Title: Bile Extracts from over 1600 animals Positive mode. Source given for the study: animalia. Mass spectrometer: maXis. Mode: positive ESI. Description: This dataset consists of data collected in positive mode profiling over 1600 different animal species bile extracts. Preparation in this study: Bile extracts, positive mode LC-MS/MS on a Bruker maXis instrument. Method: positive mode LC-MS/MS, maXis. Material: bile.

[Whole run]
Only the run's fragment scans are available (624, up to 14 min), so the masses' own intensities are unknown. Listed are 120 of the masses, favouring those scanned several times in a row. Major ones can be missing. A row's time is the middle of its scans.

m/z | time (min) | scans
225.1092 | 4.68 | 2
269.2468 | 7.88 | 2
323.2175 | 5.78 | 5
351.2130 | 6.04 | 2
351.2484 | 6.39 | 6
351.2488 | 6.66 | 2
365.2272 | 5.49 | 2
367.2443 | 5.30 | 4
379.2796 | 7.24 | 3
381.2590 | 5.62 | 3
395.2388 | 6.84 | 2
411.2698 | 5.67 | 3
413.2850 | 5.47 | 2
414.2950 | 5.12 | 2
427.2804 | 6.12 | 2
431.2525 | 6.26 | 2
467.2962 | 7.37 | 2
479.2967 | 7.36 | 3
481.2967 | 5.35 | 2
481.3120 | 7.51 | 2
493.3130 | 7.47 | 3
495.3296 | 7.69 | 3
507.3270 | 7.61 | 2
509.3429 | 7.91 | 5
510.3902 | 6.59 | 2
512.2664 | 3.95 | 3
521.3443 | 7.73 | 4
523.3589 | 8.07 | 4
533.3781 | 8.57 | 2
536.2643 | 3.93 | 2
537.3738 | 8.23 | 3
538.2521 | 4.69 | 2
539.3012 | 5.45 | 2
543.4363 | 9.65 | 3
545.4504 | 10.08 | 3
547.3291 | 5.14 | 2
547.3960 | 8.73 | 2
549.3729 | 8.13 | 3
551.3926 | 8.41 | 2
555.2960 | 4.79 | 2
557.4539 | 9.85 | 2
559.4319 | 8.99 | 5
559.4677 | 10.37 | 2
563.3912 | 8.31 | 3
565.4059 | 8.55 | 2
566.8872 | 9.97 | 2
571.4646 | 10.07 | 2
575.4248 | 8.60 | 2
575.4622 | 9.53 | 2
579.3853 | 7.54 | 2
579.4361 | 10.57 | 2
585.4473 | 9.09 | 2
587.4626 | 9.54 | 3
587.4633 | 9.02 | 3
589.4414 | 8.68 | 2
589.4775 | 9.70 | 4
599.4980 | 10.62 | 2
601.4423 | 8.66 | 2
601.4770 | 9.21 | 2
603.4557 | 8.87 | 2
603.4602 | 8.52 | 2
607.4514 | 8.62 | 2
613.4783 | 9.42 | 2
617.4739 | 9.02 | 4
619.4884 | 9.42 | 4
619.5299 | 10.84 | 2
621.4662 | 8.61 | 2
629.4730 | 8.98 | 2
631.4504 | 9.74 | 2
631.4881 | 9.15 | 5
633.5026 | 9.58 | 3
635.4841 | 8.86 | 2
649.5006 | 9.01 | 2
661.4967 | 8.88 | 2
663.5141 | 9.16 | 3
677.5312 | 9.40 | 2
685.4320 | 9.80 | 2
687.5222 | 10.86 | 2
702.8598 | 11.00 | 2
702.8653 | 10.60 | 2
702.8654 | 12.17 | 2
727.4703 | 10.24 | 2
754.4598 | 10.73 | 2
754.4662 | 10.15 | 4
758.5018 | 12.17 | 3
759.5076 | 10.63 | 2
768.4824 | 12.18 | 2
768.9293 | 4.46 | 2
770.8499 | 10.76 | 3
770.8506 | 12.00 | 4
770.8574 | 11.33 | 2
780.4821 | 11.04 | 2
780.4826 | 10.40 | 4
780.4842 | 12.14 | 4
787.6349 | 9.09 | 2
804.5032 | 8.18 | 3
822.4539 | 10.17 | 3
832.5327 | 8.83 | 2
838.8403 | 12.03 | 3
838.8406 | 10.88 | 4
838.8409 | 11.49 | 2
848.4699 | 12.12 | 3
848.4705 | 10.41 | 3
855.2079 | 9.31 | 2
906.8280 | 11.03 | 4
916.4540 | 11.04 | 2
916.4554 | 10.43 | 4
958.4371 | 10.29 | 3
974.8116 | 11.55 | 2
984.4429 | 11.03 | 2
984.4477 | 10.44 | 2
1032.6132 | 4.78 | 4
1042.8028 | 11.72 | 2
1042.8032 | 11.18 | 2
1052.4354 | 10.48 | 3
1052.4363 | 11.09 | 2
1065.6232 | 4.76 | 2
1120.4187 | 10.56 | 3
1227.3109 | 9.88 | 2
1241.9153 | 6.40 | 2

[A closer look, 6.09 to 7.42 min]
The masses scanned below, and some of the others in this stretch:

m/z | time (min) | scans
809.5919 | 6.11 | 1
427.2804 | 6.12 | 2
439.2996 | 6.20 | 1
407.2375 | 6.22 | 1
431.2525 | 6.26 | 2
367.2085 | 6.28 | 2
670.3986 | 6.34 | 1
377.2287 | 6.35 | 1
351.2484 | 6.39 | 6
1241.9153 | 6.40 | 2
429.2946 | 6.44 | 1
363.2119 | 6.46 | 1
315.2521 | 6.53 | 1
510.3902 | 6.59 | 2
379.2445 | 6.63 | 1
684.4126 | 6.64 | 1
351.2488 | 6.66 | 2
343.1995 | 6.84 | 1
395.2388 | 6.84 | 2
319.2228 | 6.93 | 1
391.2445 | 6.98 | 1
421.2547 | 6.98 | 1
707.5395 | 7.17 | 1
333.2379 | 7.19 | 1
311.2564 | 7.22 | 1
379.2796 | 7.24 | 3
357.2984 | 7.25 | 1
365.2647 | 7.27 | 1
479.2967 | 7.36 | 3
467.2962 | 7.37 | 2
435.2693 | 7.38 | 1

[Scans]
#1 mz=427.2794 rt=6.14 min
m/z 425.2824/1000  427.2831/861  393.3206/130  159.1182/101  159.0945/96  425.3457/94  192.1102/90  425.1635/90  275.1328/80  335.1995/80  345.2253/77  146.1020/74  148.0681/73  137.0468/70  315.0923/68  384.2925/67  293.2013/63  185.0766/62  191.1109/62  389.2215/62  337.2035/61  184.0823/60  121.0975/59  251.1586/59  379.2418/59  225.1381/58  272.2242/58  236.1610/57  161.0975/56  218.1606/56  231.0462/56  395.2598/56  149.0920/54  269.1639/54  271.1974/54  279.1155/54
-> The ion is C25H40NaO4+. This ion alone may not settle the call.

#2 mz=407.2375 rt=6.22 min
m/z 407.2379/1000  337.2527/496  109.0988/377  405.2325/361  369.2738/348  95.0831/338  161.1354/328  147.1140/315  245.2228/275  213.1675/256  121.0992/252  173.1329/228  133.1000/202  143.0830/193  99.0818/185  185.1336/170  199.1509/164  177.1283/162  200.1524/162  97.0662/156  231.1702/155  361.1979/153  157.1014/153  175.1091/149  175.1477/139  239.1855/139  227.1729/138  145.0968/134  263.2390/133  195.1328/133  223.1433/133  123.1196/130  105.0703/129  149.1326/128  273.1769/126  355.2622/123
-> Precursor loses C2H6O to 361.1979, C6H12O6 to 227.1729. Small ions: 173.1329 C13H17+, 157.1014 C12H13+, 149.1326 C11H17+, 105.0703 C8H9+, 99.0818 C6H11O+, 97.0662 C6H9O+. Formula: undetermined. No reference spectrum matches.

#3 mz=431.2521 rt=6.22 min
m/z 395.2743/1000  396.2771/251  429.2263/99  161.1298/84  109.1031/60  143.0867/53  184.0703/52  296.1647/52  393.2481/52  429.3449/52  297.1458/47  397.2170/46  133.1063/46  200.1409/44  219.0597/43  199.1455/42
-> Tentative composition C27H36NaO3+. This ion alone may not settle the call. Some main peaks are unassigned, so the spectrum may be mixed.

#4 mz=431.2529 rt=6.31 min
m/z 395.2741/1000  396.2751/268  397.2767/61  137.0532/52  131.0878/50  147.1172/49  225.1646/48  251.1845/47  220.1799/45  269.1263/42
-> Tentative composition C27H36NaO3+. This ion alone may not settle the call. Some main peaks are unassigned, so the spectrum may be mixed.

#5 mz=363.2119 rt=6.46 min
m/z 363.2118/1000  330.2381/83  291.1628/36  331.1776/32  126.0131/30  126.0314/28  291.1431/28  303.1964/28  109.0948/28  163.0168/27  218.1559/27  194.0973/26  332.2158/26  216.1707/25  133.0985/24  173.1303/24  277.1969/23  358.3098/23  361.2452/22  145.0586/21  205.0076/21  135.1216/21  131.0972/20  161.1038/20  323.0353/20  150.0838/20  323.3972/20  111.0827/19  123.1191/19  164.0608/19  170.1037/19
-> The ion is C19H32NaO5+. This ion alone may not settle the call.

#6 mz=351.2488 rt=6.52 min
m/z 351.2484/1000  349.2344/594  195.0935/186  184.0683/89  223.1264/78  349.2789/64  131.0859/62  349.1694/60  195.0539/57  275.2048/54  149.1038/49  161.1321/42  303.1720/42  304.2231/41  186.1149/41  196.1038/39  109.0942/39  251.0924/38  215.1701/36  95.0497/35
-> The ion is C19H36NaO4+. This ion alone may not settle the call.

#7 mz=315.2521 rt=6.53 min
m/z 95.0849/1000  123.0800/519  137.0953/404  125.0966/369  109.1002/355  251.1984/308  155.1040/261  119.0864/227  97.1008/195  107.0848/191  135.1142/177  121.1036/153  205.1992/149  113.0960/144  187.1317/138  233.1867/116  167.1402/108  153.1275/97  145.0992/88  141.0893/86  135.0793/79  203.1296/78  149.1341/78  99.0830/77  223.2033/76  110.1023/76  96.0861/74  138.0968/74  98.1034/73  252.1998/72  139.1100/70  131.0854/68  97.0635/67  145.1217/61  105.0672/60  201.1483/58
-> C18H35O4+; most likely C18H34O4 as [M+H]+. No structure assigned. Confidence 0.74.
Fragment ions: m/z 251.1984 C16H27O2+; m/z 223.2033 C15H27O+ (C3H8O3 lost); m/z 203.1296 C10H19O4+; m/z 201.1483 C11H21O3+; m/z 187.1317 C10H19O3+; m/z 153.1275 C10H17O+; m/z 145.1217 C8H17O2+; m/z 141.0893 C8H13O2+; m/z 139.1100 C9H15O+; m/z 137.0953 C9H13O+; m/z 135.0793 C9H11O+; m/z 131.0854 C10H11+; m/z 125.0966 C8H13O+; m/z 123.0800 C8H11O+; m/z 119.0864 C9H11+; m/z 113.0960 C7H13O+; m/z 109.1002 C8H13+; m/z 107.0848 C8H11+; m/z 97.1008 C7H13+; m/z 97.0635 C6H9O+; m/z 95.0849 C7H11+

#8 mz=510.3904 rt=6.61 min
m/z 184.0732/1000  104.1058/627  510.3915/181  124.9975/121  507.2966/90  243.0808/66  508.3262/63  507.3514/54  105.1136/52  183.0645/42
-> C26H57NO6P+; most likely C26H56NO6P as [M+H]+. No structure assigned. Confidence 0.91.
Fragment ions: m/z 510.3915 precursor; m/z 184.0732 C5H15NO4P+; m/z 104.1058 C5H14NO+

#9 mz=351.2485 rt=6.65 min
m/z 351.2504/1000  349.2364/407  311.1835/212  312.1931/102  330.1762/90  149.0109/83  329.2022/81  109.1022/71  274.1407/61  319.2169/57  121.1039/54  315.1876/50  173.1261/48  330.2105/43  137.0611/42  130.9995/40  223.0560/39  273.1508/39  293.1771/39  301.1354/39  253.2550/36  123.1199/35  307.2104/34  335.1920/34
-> Tentative composition C19H36NaO4+. This ion alone may not settle the call.

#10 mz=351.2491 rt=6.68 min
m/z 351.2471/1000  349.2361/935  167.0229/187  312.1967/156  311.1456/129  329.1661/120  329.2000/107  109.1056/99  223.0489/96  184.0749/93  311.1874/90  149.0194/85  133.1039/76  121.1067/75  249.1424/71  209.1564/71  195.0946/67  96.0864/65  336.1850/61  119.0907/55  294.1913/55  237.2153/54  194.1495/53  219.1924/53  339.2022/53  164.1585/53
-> Tentative composition C19H36NaO4+. This ion alone may not settle the call.

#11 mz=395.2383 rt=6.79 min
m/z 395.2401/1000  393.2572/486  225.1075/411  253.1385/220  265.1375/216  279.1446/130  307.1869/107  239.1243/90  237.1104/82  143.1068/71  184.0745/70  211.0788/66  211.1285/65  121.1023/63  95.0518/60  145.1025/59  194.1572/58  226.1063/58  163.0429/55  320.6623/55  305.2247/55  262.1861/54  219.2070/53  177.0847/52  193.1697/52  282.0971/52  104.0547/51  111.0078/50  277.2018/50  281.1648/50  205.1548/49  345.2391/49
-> Precursor loses C6H8O6 to 219.2070. Small ions: 121.1023 C9H13+, 111.0078 C5H3O3+. Formula: undetermined. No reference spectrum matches.

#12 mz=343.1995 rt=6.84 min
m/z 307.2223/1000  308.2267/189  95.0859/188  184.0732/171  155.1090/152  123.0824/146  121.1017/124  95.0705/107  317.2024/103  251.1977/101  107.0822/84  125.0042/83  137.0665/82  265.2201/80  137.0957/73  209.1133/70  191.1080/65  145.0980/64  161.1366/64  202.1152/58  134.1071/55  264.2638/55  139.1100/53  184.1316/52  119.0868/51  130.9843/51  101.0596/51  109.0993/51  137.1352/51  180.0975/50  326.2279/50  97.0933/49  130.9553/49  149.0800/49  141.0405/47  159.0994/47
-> Precursor loses HCl to 307.2223. Small ions: 121.1017 C9H13+, 95.0859 C7H11+. Formula: undetermined. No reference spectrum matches.

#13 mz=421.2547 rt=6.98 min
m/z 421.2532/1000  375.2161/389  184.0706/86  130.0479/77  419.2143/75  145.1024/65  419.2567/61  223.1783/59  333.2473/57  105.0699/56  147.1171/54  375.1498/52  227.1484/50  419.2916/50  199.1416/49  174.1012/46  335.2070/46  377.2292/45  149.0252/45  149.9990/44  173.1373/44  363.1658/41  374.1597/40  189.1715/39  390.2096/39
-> Precursor loses C2H6O to 375.2161. Small ions: 147.1171 C11H15+. Formula: undetermined. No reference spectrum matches.

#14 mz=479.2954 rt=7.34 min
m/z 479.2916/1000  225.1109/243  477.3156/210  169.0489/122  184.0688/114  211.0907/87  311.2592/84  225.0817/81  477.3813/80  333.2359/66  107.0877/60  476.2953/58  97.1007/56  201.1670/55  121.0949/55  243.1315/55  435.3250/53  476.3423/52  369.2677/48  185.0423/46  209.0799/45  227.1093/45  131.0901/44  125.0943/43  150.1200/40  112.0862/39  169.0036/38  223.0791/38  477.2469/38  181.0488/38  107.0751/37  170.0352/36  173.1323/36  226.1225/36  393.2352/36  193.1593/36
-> Precursor loses C6H10O4 to 333.2359. Small ions: 97.1007 C7H13+. Formula: undetermined. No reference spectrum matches.

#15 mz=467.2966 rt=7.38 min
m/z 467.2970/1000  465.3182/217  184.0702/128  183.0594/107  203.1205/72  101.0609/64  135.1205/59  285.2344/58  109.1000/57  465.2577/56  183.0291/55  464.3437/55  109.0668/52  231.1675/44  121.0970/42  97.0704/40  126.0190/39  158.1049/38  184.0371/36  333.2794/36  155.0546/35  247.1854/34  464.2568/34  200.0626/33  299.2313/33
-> Small ions: 126.0190 C5H4NO3+, 101.0609 C5H9O2+. Formula: undetermined. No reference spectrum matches.

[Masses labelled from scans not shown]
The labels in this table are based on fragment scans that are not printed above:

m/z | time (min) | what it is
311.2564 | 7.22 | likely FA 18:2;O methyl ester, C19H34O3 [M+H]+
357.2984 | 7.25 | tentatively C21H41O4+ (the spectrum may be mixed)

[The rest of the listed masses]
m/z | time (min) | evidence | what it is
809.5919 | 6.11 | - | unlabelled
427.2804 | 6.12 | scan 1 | probably C25H40NaO4+
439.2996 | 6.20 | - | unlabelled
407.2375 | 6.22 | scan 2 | unlabelled
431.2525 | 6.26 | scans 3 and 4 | tentatively C27H36NaO3+ (the spectrum may be mixed)
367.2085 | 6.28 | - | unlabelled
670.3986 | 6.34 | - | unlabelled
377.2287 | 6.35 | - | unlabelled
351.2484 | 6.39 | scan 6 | probably C19H36NaO4+
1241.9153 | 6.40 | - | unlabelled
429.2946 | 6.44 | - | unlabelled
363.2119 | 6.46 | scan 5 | probably C19H32NaO5+
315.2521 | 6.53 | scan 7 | probably C18H34O4 [M+H]+
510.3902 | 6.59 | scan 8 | probably C26H56NO6P [M+H]+
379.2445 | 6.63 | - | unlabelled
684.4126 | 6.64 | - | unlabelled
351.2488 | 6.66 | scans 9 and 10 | tentatively C19H36NaO4+
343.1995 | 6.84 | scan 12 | unlabelled
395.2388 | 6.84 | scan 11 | unlabelled
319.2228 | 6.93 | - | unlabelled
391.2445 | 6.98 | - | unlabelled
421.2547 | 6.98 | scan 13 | unlabelled
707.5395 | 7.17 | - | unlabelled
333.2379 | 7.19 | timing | probably [M+Na]+ of the molecule that gives 311.2564 (likely FA 18:2;O methyl ester)
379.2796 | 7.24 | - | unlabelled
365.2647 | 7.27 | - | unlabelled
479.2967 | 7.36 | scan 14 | unlabelled
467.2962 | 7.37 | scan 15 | unlabelled
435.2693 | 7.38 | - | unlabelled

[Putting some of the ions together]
- At 7.22 min, 2 masses probably come from one molecule, likely FA 18:2;O methyl ester (C19H34O3): 311.2564 [M+H]+ and 333.2379 [M+Na]+.